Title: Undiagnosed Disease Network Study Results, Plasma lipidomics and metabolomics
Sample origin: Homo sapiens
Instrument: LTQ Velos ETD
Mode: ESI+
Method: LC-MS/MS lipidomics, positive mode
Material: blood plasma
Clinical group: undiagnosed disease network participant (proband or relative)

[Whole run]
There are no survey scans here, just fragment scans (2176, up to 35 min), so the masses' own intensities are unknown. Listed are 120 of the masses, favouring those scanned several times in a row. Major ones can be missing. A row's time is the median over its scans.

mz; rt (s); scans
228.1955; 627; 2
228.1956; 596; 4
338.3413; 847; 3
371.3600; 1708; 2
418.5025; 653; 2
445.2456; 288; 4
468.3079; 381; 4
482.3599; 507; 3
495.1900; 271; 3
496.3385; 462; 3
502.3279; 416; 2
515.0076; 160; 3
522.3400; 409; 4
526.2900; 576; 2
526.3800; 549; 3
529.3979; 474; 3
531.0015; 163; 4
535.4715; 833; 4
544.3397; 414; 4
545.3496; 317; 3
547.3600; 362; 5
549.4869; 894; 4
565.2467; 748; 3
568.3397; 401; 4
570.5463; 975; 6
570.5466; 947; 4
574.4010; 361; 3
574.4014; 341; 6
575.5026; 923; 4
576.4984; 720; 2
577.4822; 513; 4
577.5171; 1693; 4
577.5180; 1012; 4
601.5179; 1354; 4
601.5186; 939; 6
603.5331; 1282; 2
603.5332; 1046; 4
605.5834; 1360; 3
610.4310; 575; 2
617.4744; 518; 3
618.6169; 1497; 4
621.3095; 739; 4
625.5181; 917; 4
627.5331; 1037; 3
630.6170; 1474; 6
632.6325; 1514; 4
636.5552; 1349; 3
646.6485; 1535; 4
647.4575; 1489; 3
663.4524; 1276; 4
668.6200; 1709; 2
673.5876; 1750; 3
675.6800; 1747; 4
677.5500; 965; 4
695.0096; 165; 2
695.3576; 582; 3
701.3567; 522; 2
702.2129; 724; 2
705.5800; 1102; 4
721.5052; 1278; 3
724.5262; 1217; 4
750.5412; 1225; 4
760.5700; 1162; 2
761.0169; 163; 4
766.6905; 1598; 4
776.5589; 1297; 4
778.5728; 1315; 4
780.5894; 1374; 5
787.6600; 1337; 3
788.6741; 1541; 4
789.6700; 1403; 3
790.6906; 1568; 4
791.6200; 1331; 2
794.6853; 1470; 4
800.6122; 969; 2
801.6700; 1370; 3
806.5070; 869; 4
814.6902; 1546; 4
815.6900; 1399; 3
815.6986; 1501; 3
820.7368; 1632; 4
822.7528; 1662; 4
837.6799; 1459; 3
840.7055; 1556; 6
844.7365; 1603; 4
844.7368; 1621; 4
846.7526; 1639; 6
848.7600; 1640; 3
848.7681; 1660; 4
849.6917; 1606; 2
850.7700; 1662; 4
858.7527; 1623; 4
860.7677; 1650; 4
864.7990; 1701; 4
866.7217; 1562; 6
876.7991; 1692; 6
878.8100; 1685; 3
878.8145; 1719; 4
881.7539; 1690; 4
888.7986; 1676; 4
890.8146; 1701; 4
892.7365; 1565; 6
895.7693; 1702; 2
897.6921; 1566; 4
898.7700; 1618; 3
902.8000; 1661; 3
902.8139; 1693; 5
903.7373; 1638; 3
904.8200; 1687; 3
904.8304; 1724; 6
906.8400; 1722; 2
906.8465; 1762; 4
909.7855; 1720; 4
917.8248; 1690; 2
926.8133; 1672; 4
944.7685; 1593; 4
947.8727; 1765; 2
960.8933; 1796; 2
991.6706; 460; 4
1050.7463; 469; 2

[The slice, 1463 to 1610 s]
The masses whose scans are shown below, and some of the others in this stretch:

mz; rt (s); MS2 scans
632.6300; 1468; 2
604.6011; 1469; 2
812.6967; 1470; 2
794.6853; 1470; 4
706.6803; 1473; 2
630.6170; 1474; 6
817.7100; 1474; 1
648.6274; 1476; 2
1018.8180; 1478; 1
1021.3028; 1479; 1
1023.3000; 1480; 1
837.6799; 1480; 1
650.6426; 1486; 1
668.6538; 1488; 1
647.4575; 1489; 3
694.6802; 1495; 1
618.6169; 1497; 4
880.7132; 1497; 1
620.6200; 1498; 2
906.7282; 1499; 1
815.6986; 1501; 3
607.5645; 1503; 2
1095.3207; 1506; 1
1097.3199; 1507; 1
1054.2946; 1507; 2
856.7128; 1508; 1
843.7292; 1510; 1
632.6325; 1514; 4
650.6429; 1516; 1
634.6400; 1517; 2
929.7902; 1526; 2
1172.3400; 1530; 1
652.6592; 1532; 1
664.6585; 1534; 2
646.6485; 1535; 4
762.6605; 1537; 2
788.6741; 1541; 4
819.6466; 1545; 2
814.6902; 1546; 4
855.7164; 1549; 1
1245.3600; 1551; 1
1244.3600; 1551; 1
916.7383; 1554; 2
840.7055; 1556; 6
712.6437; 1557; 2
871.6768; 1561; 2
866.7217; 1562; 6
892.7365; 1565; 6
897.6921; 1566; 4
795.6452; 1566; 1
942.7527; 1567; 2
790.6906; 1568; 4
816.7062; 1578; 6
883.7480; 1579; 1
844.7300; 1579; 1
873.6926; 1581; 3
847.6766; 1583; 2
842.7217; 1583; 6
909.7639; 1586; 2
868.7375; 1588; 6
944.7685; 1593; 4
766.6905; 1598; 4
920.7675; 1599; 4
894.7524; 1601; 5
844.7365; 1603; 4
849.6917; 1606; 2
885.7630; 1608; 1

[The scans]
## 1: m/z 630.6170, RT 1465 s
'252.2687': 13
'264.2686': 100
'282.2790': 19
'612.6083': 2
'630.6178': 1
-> A weak lead: Cer 42:2;O2, C42H81NO3, [M+H-H2O]+. Confidence 0.67.
Peak assignments:
- 252.2687 C17H34N+
- 264.2686 C18H34N+
- 282.2790 C18H36NO+
- 630.6178 precursor

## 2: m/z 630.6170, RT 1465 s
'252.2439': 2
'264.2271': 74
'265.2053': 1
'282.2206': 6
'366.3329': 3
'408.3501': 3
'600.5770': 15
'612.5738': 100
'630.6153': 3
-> Best ion formula, uncertain: C42H80NO2+. A better scan would help confirm this. Some main peaks are unassigned, so the spectrum may be mixed.

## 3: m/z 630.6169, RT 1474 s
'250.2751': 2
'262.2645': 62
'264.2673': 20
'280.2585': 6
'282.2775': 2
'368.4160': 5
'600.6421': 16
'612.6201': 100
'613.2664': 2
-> Best ion formula, uncertain: C42H80NO2+. A better scan would help confirm this. Some main peaks are unassigned, so the spectrum may be mixed.

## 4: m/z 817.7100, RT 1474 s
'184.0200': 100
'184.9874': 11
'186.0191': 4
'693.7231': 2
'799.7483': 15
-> Best ion formula, uncertain: C47H98N2O6P+. A better scan would help confirm this.

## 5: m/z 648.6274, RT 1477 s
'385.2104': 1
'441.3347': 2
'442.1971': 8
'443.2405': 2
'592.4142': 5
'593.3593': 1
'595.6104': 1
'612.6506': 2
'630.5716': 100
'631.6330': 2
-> Ion formula C42H82NO3+; adduct and structure open. A better scan would help confirm this. Some main peaks are unassigned, so the spectrum may be mixed.

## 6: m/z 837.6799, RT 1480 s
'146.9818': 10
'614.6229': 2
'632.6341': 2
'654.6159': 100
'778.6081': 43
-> Probably SM 42:1;O2, C47H95N2O6P, as [M+Na]+. Confidence 0.83.
Peak assignments:
- 146.9818 C2H5NaO4P+
- 778.6081 C44H86NNaO6P+ (loss of C3H9N)

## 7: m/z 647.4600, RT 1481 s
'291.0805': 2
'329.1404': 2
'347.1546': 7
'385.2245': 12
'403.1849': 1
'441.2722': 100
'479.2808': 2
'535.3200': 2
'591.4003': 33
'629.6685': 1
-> Best ion formula, uncertain: C42H64O3P+. A better scan would help confirm this.

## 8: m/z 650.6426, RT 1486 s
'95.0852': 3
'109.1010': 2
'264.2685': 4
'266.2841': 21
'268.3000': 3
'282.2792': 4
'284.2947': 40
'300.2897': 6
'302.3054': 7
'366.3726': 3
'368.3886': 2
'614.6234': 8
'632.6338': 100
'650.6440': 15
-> Ion formula C42H84NO3+; adduct and structure open. Confidence 1.00. Class: Sphingolipids.
Peak assignments:
- 266.2841 C18H36N+
- 282.2792 C18H36NO+
- 284.2947 C18H38NO+
- 300.2897 C18H38NO2+
- 302.3054 C18H40NO2+
- 614.6234 C42H80NO+ (loss of 2 H2O)
- 632.6338 C42H82NO2+ (loss of H2O)
- 650.6440 precursor

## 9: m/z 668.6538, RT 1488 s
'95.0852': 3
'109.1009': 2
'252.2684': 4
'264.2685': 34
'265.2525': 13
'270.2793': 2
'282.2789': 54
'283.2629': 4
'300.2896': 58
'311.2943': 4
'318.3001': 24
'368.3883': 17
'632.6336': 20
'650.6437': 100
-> Probably Cer 42:0;O3, C42H85NO4, as [M+H]+. Confidence 0.72.
Peak assignments:
- 252.2684 C17H34N+
- 264.2685 C18H34N+
- 265.2525 C18H33O+
- 282.2789 C18H36NO+
- 283.2629 C18H35O2+
- 300.2896 C18H38NO2+
- 318.3001 C18H40NO3+
- 368.3883 C24H50NO+
- 632.6336 C42H82NO2+ (loss of 2 H2O)
- 650.6437 C42H84NO3+ (loss of H2O)

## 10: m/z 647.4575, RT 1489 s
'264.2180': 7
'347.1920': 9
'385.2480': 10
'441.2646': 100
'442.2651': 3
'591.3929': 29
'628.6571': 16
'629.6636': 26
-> Best ion formula, uncertain: C42H64O3P+. A better scan would help confirm this.

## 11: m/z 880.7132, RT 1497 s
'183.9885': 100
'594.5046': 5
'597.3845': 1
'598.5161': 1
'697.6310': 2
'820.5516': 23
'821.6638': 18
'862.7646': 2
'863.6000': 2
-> Best ion formula, uncertain: C52H99NO7P+. A better scan would help confirm this.

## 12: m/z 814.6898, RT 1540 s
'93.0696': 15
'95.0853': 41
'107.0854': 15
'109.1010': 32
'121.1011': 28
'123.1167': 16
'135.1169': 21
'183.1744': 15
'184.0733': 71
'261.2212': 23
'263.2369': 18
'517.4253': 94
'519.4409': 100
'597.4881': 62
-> Lipid: TG 48:5 (C51H88O6, [M+NH4]+).
Peak assignments:
- 93.0696 C7H9+
- 95.0853 C7H11+
- 107.0854 C8H11+
- 109.1010 C8H13+
- 121.1011 C9H13+
- 123.1167 C9H15+
- 135.1169 C10H15+
- 183.1744 C12H23O+
- 261.2212 C18H29O+
- 263.2369 C18H31O+
- 517.4253 C33H57O4+
- 519.4409 C33H59O4+
- 597.4881 C39H65O4+

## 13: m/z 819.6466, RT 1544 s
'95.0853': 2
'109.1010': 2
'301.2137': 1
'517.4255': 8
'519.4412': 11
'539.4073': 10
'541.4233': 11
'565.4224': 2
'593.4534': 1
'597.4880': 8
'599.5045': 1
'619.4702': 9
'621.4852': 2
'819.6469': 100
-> Comes out with scan 12, and together they fit one molecule, C51H88O6, as [M+NH4]+ there and [M+Na]+ here. That would make the ion C51H88NaO6+.
Peak assignments:
- 95.0853 C7H11+
- 109.1010 C8H13+
- 301.2137 C18H30NaO2+
- 517.4255 C33H57O4+
- 519.4412 C33H59O4+
- 597.4880 C39H65O4+
- 599.5045 C39H67O4+
- 619.4702 C39H64NaO4+
- 819.6469 precursor

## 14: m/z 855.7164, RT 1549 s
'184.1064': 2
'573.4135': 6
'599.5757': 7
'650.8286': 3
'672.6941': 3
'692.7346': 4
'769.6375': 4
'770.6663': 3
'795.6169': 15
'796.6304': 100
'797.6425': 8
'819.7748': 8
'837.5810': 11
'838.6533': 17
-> Best ion formula, uncertain: C53H95N2O6+. Another ion of the same compound would help confirm this.

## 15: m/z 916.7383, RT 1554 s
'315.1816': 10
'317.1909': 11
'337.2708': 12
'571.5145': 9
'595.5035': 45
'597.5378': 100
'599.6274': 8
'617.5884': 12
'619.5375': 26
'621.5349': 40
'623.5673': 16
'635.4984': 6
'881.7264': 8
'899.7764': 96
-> C59H98NO6+; most likely C59H94O6 as [M+NH4]+. No structure assigned.

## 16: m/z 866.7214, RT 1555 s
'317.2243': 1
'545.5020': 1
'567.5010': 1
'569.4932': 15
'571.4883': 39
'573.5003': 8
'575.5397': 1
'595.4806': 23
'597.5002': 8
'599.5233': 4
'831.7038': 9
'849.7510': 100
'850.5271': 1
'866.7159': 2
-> Ion formula C55H96NO6+; adduct and structure open. A better scan would help confirm this. Some main peaks are unassigned, so the spectrum may be mixed.

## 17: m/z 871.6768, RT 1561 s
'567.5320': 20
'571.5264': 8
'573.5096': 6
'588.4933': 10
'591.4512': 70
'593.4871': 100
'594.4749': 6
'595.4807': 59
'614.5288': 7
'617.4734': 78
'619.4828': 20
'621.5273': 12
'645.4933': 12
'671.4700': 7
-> Ion formula C55H92NaO6+; adduct and structure open. A better scan would help confirm this.

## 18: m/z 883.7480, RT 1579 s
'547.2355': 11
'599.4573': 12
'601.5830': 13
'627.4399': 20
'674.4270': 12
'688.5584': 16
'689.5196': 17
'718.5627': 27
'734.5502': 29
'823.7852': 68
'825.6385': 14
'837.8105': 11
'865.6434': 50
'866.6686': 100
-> Best ion formula, uncertain: C55H99N2O6+. Another ion of the same compound would help confirm this.

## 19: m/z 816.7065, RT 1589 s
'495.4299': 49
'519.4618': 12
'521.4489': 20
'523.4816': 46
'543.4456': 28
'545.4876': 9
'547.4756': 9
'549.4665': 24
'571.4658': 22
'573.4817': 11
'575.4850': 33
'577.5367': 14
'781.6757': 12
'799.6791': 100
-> Best ion formula, uncertain: C51H94NO6+.

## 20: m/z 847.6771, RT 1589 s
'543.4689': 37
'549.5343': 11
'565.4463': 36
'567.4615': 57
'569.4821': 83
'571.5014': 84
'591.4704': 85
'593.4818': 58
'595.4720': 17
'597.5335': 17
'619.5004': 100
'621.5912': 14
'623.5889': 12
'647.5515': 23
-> Ion formula C53H92NaO6+; adduct and structure open. A better scan would help confirm this.

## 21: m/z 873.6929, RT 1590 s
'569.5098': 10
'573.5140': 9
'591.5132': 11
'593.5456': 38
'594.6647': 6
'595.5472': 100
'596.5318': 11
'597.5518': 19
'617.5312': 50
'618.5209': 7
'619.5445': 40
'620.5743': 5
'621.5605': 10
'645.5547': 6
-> Ion formula C55H94NaO6+; adduct and structure open. Confidence 0.93. Class: Glycerolipids. A better scan would help confirm this.
Peak assignments:
- 569.5098 C42H65+
- 591.5132 C41H67O2+
- 593.5456 C36H74NaO4+
- 617.5312 C43H69O2+
- 621.5605 C43H73O2+

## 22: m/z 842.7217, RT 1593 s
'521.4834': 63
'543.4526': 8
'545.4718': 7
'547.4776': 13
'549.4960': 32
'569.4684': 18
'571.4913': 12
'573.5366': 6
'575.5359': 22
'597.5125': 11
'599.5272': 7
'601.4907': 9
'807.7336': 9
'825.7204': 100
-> Best ion formula, uncertain: C53H96NO6+.

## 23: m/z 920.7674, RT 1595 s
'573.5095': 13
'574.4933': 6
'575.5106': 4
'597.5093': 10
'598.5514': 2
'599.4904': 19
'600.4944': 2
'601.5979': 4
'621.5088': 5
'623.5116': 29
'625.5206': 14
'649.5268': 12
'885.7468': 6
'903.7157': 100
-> Best ion formula, uncertain: C59H102NO6+. Some main peaks are unassigned, so the spectrum may be mixed.

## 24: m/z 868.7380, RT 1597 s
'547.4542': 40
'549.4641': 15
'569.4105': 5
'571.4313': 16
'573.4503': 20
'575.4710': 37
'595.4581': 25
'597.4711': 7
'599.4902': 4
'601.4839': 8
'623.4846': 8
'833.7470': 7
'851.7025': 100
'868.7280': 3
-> Best ion formula, uncertain: C55H98NO6+.

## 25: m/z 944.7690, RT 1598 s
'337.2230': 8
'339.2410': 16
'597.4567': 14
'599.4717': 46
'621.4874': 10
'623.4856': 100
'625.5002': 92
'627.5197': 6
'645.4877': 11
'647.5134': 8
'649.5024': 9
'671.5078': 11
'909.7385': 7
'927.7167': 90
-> Ion formula C61H102NO6+; adduct and structure open. A better scan would help confirm this.

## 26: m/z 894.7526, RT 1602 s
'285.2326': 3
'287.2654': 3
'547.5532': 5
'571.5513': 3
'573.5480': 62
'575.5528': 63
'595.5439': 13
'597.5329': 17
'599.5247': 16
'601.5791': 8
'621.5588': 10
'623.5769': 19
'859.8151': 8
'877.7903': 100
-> Best ion formula, uncertain: C57H100NO6+. Confidence 0.80. Class: Glycerolipids.
Peak assignments:
- 573.5480 C38H71NO2+•
- 575.5528 C42H71+
- 595.5439 C41H71O2+
- 599.5247 C36H71O6+
- 621.5588 C43H73O2+
- 623.5769 C43H75O2+

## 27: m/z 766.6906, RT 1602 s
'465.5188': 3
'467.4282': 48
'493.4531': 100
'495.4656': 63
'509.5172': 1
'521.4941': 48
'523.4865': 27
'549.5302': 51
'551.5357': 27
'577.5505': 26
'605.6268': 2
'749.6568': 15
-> Ion formula C47H92NO6+; adduct and structure open. A better scan would help confirm this.

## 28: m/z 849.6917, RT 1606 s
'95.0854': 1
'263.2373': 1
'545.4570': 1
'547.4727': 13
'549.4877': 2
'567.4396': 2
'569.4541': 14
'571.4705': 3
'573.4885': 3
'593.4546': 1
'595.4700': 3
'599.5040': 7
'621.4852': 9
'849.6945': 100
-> Best ion formula, uncertain: C53H94NaO6+.
Peak assignments:
- 95.0854 C7H11+
- 263.2373 C18H31O+
- 545.4570 C35H61O4+
- 547.4727 C35H63O4+
- 549.4877 C35H65O4+
- 573.4885 C37H65O4+
- 593.4546 C37H62NaO4+
- 599.5040 C39H67O4+
- 621.4852 C39H66NaO4+
- 849.6945 precursor

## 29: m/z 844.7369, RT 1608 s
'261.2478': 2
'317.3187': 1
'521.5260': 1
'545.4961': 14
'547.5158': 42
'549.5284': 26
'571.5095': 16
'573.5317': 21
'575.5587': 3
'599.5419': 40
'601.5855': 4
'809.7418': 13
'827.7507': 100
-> Best ion formula, uncertain: C53H98NO6+.

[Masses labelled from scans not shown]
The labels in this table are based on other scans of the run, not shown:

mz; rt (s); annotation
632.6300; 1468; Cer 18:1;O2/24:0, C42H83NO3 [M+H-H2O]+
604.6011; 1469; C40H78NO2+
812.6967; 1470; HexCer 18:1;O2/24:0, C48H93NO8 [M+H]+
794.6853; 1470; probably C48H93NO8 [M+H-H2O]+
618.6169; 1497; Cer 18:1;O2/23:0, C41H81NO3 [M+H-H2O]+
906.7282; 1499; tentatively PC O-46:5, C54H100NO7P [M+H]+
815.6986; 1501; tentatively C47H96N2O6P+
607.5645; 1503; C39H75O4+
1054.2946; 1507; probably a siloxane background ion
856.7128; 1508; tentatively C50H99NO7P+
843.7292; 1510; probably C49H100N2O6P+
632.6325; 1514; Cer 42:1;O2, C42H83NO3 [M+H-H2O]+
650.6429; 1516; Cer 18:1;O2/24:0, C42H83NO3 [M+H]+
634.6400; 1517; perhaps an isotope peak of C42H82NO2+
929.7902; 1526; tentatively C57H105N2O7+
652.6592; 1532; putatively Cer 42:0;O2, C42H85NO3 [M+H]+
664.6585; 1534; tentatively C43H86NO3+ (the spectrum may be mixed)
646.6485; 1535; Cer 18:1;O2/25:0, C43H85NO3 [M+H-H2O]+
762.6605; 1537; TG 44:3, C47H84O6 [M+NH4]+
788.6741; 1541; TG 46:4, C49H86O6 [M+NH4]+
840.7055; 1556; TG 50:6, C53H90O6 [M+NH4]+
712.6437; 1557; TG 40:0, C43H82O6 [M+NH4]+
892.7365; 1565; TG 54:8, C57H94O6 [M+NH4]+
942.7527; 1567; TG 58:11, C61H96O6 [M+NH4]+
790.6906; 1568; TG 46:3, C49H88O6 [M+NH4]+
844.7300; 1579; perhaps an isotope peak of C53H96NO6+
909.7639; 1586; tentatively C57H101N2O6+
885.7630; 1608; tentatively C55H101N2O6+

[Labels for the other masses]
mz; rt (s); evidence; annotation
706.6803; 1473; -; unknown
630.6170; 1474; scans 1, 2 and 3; tentatively Cer 42:2;O2, C42H81NO3 [M+H-H2O]+
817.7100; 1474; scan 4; tentatively C47H98N2O6P+
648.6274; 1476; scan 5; probably C42H82NO3+ (the spectrum may be mixed)
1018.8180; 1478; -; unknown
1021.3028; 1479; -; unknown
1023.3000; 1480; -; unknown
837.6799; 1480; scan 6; likely SM 42:1;O2, C47H95N2O6P [M+Na]+
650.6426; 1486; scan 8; C42H84NO3+
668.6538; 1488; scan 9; likely Cer 42:0;O3, C42H85NO4 [M+H]+
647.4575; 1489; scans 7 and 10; tentatively C42H64O3P+
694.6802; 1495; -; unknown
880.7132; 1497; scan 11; tentatively C52H99NO7P+
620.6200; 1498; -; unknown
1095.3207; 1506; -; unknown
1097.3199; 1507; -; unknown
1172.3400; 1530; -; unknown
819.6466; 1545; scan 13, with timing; probably [M+Na]+ of the molecule that gives 814.6902 (TG 48:5)
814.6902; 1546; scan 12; TG 48:5, C51H88O6 [M+NH4]+
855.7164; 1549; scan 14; tentatively C53H95N2O6+
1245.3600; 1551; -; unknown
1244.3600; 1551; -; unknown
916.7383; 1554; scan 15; probably C59H94O6 [M+NH4]+
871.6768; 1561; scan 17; probably C55H92NaO6+
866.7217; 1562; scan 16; probably C55H96NO6+ (the spectrum may be mixed)
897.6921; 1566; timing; probably [M+Na]+ of the molecule that gives 892.7365 (TG 54:8)
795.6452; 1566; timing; probably [M+Na]+ of the molecule that gives 790.6906 (TG 46:3)
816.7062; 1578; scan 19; tentatively C51H94NO6+
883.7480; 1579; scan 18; tentatively C55H99N2O6+
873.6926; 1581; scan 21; probably C55H94NaO6+
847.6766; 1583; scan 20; probably C53H92NaO6+
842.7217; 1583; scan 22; tentatively C53H96NO6+
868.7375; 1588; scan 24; tentatively C55H98NO6+
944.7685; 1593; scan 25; probably C61H102NO6+
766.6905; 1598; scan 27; probably C47H92NO6+
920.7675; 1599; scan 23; tentatively C59H102NO6+ (the spectrum may be mixed)
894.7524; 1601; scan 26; tentatively C57H100NO6+
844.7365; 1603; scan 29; tentatively C53H98NO6+
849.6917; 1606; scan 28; tentatively C53H94NaO6+

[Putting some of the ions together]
- At 1546 s, 2 masses probably come from one molecule, TG 48:5 (C51H88O6): 814.6902 [M+NH4]+ and 819.6466 [M+Na]+.
- At 1565 s, 2 masses probably come from one molecule, TG 54:8 (C57H94O6): 892.7365 [M+NH4]+ and 897.6921 [M+Na]+.
- At 1568 s, 2 masses probably come from one molecule, TG 46:3 (C49H88O6): 790.6906 [M+NH4]+ and 795.6452 [M+Na]+.